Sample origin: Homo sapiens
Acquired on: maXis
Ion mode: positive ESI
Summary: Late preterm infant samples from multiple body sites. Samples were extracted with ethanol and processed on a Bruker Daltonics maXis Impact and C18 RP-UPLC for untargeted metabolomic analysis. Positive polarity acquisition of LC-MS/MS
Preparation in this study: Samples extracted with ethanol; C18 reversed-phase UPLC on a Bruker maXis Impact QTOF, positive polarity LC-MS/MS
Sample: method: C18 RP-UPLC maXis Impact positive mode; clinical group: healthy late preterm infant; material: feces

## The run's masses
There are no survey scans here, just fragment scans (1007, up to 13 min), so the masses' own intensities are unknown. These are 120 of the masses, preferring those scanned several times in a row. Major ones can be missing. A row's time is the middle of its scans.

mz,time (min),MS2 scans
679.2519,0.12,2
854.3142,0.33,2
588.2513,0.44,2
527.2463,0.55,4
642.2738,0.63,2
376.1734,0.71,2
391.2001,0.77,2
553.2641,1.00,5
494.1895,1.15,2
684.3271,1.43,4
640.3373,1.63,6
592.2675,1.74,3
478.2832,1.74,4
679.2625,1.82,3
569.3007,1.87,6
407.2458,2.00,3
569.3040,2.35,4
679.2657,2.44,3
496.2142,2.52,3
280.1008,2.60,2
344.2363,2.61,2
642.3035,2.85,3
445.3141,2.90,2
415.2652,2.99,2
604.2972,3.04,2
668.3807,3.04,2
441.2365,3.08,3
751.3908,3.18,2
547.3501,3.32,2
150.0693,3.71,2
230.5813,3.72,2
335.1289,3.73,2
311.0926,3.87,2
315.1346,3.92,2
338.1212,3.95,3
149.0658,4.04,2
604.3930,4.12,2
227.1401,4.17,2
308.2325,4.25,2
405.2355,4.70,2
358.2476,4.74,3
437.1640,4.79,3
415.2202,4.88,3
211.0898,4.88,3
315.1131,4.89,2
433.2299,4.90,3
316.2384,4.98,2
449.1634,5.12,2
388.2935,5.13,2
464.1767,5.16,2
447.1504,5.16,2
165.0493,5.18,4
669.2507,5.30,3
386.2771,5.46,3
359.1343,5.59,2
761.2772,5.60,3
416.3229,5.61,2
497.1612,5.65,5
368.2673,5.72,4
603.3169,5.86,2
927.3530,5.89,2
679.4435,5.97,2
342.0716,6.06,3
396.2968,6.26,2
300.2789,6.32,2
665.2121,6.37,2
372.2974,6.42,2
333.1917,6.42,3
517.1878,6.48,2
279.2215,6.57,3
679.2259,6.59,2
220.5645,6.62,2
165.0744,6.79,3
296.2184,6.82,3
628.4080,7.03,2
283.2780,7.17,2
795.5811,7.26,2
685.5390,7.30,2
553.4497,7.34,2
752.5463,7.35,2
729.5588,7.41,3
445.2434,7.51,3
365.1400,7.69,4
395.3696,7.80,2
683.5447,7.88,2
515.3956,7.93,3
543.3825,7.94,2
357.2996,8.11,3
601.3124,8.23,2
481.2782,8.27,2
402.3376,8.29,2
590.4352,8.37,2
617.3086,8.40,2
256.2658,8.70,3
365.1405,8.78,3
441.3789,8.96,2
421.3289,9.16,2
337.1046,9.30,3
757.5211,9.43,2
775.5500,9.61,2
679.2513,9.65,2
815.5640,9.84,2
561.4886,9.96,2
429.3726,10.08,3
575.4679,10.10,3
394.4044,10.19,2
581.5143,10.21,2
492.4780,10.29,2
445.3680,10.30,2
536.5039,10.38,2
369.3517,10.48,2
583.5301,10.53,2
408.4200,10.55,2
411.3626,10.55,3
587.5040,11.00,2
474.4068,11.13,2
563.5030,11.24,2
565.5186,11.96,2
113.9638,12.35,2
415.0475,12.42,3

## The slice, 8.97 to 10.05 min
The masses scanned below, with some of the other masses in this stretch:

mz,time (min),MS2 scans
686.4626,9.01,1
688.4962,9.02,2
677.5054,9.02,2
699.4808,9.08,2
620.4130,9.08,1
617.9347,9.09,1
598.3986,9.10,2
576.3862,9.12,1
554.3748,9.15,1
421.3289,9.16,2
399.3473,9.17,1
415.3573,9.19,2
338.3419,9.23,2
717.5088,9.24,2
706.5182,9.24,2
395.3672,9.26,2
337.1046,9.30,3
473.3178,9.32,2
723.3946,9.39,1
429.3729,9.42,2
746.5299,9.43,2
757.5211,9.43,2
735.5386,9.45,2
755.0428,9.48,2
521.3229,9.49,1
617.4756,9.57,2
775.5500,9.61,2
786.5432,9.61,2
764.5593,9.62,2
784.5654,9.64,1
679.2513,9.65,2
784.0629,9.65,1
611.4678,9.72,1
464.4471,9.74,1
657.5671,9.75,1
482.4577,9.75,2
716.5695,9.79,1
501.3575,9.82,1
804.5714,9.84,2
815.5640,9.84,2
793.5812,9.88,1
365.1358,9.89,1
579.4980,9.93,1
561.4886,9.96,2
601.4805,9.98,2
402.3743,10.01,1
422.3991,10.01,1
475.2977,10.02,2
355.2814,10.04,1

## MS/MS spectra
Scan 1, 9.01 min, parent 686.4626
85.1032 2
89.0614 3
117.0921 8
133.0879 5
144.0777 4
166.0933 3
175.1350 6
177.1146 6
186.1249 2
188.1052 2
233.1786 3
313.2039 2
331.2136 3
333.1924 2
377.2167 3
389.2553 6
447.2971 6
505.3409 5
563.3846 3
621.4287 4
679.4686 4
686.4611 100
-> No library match. Ranked ion formulas (unconfirmed): C40H64NO8+ 0.20. Fragments with one fitting formula: 117.0921 C6H13O2+.

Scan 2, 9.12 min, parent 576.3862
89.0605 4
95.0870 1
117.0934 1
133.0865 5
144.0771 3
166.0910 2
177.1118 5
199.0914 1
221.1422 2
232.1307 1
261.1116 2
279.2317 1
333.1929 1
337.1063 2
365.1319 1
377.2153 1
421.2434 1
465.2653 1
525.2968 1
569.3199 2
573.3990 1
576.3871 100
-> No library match. Ranked ion formulas (unconfirmed): C28H54N3O9+ 0.09. Fragments with one fitting formula: 89.0605 C4H9O2+. Often a marker: 89.0605 (polyethylene glycol unit); isomers are possible.

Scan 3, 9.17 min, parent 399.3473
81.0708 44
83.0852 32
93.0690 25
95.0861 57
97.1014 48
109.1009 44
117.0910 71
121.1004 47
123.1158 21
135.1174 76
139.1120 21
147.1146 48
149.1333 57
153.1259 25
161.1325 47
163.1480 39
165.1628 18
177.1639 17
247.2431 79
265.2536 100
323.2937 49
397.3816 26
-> Fragments: 323.2937 C21H39O2+, 265.2536 C18H33O+, 149.1333 C11H17+, 135.1174 C10H15+, 117.0910 C6H13O2+, 95.0861 C7H11+. Likely formula C24H46O4 ([M+H]+, ion C24H47O4+).

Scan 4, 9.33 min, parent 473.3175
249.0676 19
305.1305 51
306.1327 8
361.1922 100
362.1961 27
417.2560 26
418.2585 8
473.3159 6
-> Peaks explained: 361.1922 C21H30O3P+, 305.1305 C17H22O3P+. Likely formula C29H45O3P ([M+H]+, ion C29H46O3P+). Class: Benzene and substituted derivatives.
Candidates for C29H45O3P [M+H]+, with the chance of each:
- 25% CC(C)(C)c1ccc(OP(C)(=O)Oc2ccc(C(C)(C)C)cc2C(C)(C)C)c(C(C)(C)C)c1
- 14% bis(2,4-ditert-butylphenyl) methyl phosphite, COP(Oc1ccc(C(C)(C)C)cc1C(C)(C)C)Oc1ccc(C(C)(C)C)cc1C(C)(C)C
- 11% Cc1cc(C(C)(C)C)c(OP(O)Oc2ccc(C(C)(C)C)cc2C(C)(C)C)c(C(C)(C)C)c1
- 50% none of these

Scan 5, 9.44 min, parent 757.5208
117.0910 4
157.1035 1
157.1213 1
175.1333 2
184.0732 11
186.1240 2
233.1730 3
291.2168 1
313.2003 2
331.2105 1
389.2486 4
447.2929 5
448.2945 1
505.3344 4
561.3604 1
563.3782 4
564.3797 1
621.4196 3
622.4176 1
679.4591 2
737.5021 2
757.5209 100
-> Tentative composition C42H75N2NaO6P+. This ion alone may not settle the call.

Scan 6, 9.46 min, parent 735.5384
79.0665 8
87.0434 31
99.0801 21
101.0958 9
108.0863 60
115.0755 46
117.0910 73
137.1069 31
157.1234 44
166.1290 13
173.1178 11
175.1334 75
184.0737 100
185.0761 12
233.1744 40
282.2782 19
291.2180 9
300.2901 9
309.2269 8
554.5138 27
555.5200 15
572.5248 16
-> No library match. No confident formula. Fragments with one fitting formula: 157.1234 C9H17O2+, 87.0434 C4H7O2+.

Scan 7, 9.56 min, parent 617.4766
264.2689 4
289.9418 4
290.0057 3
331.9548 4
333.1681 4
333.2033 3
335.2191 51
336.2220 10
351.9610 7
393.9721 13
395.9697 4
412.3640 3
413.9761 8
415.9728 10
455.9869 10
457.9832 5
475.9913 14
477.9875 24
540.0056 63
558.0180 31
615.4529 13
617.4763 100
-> Tentative composition C36H66NaO6+. A better scan would help confirm this. Some main peaks are unassigned, so the spectrum may be mixed.

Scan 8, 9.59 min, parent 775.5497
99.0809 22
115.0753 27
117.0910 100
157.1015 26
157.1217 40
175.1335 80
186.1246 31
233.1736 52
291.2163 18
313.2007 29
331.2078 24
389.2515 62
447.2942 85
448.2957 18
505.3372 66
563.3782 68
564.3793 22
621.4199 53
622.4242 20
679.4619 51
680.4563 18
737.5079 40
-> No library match. No confident formula. Fragments with one fitting formula: 157.1015 C12H13+.

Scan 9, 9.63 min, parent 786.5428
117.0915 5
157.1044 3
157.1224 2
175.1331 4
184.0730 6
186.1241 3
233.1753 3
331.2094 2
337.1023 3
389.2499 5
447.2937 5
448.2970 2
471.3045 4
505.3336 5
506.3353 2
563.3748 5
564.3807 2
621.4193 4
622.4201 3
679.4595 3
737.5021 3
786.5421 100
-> Tentative composition C44H78NNaO7P+. This ion alone may not settle the call.

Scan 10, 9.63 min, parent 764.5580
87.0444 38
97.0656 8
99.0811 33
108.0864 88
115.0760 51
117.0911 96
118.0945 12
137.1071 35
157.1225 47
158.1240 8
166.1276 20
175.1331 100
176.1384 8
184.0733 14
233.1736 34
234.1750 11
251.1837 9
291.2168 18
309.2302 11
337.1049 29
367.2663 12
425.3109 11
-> Likely the lipid PC O-36:6 (C44H78NO7P, [M+H]+). A better scan would help confirm this.

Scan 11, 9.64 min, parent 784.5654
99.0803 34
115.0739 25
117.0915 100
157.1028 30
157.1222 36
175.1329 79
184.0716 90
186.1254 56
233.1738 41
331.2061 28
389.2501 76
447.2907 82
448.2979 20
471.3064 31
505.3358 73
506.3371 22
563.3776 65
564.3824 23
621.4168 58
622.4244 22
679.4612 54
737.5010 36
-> [M]+ of C44H83NO6PS; a weak lead is arachidonoyl monothiophosphatidylcholine, CCCCCC=CCC=CCC=CCC=CCCCC(=O)SC(COCCCCCCCCCCCCCCCC)COP(=O)(O)OCC[N+](C)(C)C or something close to it. A better scan would help confirm this.

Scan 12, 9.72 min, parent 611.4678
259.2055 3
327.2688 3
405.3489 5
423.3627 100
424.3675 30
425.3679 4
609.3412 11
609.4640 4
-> Likely formula C39H62O5 ([M+H]+, ion C39H63O5+).

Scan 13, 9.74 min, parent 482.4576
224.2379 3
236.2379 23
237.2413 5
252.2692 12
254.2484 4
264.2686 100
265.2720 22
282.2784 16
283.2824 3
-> Fragment formulas: 282.2784 C18H36NO+, 264.2686 C18H34N+, 236.2379 C16H30N+. ceramide; Cer 18:1;O2/12:0; C30H59NO3; [M+H]+. Double-bond positions are not determined.

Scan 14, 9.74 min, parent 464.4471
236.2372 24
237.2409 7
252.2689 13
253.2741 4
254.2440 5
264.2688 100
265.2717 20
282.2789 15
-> Comes out with scan 13, and the two masses fit one molecule, C30H59NO3, as [M+H]+ there and [M+H-H2O]+ here. [M+H-H2O]+ of Cer 18:1;O2/12:0, C30H59NO3 (rule-based lipid annotation).

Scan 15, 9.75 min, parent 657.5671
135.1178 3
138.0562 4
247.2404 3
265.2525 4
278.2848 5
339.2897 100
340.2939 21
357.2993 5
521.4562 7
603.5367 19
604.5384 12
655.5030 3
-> Tentative composition C39H77O7+.

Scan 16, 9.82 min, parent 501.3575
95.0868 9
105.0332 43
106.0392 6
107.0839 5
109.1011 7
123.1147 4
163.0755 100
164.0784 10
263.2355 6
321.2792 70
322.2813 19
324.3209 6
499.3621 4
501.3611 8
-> Fragments: 321.2792 C21H37O2+, 163.0755 C10H11O2+, 105.0332 C7H5O+, 95.0868 C7H11+. Tentative composition C31H49O5+.

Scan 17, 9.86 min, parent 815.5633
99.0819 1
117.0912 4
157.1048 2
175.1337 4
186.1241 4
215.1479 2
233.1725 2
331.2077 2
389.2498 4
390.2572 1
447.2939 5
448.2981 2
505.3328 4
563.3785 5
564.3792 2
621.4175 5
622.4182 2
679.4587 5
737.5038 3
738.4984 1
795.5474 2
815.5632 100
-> Tentative composition C46H81NaO8P+. This ion alone may not settle the call.

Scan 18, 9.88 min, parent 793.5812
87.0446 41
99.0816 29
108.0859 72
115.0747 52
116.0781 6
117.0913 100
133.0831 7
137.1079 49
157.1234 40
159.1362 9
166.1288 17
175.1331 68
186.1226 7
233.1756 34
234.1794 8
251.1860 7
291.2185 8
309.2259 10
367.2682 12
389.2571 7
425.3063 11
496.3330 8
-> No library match. No confident formula. Fragments with one fitting formula: 157.1234 C9H17O2+, 137.1079 C8H13N2+, 99.0816 C6H11O+, 87.0446 C4H7O2+.

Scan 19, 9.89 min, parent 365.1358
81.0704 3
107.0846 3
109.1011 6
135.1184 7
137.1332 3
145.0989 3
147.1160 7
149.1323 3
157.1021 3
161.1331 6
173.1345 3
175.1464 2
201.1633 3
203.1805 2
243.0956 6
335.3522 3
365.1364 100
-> Tentative composition C20H22NaO5+. A better scan would help confirm this.

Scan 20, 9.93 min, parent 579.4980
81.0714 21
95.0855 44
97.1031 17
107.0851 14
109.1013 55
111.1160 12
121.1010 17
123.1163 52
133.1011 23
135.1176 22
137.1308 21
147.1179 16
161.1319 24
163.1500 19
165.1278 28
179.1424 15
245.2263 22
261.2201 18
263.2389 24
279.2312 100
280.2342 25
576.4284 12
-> Assigned ions: 279.2312 C18H31O2+, 109.1013 C8H13+. Likely formula C36H66O5 ([M+H]+, ion C36H67O5+). Class: Fatty Acyls.
Candidates for C36H66O5 [M+H]+, with the chance of each:
- 14% CCCCCCC(O)CC=CCCCCCCCC(=O)OC(CC=CCCCCCCCC(=O)O)CCCCCC
- 7% CCCCCCC(CCCCCCCCCCC(=O)O)OC(=O)CCCCCCCC=CCC1OC1CCCCC (in silico)
- 5% CCCCCC=CCC(CCCCCCCCC(=O)O)OC(CC=CCCCCC)CCCCCCCCC(=O)O
- 3% CCCCCC=CCCC(CCCCCCCC(=O)O)OC(CCC=CCCCCC)CCCCCCCC(=O)O
- 71% none of these

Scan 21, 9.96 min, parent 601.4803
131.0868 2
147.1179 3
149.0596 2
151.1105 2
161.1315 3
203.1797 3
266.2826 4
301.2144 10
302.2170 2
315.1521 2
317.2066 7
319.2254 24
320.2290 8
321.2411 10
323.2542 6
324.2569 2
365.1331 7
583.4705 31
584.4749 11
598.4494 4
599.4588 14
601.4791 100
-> Comes out with scan 20, and together they fit one molecule, C36H66O5, as [M+H]+ there and [M+Na]+ here. That would make the ion C36H66NaO5+.
Candidates for C36H66O5 [M+Na]+, with the chance of each:
- 18% CCCCCCC(O)CC=CCCCCCCCC(=O)OC(=O)CCCCCCCC=CCC(O)CCCCCC
- 8% CCCCCCC(O)CC=CCCCCCCCC(=O)OC(CC=CCCCCCCCC(=O)O)CCCCCC
- 5% CCCCCCC(CC=CCCCCCCCC(=O)O)OC(CC=CCCCCCCCC(=O)O)CCCCCC
- 4% CCCCCC=CCC(CCCCCCCCC(=O)O)OC(CC=CCCCCC)CCCCCCCCC(=O)O
- 4% 10-[(Z)-10-hydroxyoctadec-12-enoyl]oxyoctadec-12-enoic acid, CCCCCC=CCC(O)CCCCCCCCC(=O)OC(CC=CCCCCC)CCCCCCCCC(=O)O
- 61% none of these

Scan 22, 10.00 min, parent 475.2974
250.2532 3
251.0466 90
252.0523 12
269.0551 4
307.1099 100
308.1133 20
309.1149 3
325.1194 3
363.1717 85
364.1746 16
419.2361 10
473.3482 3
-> Fragments: 307.1099 C16H20O4P+, 251.0466 C12H12O4P+. Likely formula C28H43O4P ([M+H]+, ion C28H44O4P+). Class: Organic phosphoric acids and derivatives.

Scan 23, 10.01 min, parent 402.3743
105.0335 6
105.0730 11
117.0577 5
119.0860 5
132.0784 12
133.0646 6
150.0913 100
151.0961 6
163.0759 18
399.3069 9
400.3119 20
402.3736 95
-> Likely formula C27H47NO ([M+H]+, ion C27H48NO+). A better scan would help confirm this.
Candidates for C27H47NO [M+H]+, with the chance of each:
- 13% N-octadecyl-3-phenylpropanamide, CCCCCCCCCCCCCCCCCCNC(=O)CCc1ccccc1
- 8% CCCCCCCCCCCCCCCCCCNC(=O)c1ccc(CC)cc1 (in silico)
- 79% none of these

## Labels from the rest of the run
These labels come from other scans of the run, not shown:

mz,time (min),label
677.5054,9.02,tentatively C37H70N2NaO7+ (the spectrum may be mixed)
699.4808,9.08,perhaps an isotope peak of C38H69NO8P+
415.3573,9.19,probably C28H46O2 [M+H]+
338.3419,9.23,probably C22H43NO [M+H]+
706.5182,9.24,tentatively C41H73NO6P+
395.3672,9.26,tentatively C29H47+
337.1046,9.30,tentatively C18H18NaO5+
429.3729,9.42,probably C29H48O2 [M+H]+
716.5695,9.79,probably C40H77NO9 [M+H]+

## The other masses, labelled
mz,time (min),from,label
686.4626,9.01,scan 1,not assigned
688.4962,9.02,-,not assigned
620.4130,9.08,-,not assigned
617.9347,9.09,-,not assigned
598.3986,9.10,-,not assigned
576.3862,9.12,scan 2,not assigned
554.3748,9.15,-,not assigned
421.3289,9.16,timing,probably [M+Na]+ of the molecule that gives 399.3473 (C24H46O4)
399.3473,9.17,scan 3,probably C24H46O4 [M+H]+
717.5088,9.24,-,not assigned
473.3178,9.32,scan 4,probably C29H45O3P [M+H]+
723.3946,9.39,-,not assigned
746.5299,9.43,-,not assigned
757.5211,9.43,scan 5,tentatively C42H75N2NaO6P+
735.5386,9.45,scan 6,not assigned
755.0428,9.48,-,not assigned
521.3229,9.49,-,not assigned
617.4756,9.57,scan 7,tentatively C36H66NaO6+ (the spectrum may be mixed)
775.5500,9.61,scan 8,not assigned
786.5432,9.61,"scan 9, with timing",probably [M+Na]+ of the molecule that gives 764.5593 (likely PC O-36:6)
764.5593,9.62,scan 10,"likely PC O-36:6, C44H78NO7P [M+H]+"
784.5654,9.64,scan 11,"tentatively arachidonoyl monothiophosphatidylcholine or an isomer, C44H83NO6PS [M]+"
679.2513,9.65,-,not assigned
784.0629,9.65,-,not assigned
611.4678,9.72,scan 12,probably C39H62O5 [M+H]+
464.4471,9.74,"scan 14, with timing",probably [M+H-H2O]+ of the molecule that gives 482.4577 (Cer 18:1;O2/12:0)
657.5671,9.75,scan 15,tentatively C39H77O7+
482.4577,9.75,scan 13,"Cer 18:1;O2/12:0, C30H59NO3 [M+H]+"
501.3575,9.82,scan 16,tentatively C31H49O5+
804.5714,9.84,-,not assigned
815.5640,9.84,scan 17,tentatively C46H81NaO8P+
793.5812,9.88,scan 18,not assigned
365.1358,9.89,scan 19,tentatively C20H22NaO5+
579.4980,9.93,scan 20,probably C36H66O5 [M+H]+
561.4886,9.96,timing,probably [M+H-H2O]+ of the molecule that gives 579.4980 (C36H66O5)
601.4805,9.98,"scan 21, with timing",probably [M+Na]+ of the molecule that gives 579.4980 (C36H66O5)
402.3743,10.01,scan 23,probably C27H47NO [M+H]+
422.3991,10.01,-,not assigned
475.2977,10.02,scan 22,probably C28H43O4P [M+H]+
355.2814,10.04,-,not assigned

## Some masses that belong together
- At 9.17 min, 2 masses probably come from one molecule, C24H46O4: 399.3473 [M+H]+ and 421.3289 [M+Na]+.
- At 9.62 min, 2 masses probably come from one molecule, likely PC O-36:6 (C44H78NO7P): 764.5593 [M+H]+ and 786.5432 [M+Na]+.
- At 9.75 min, 2 masses probably come from one molecule, Cer 18:1;O2/12:0 (C30H59NO3): 482.4577 [M+H]+ and 464.4471 [M+H-H2O]+.
- At 9.93 min, 3 masses probably come from one molecule, C36H66O5: 579.4980 [M+H]+, 601.4805 [M+Na]+ and 561.4886 [M+H-H2O]+.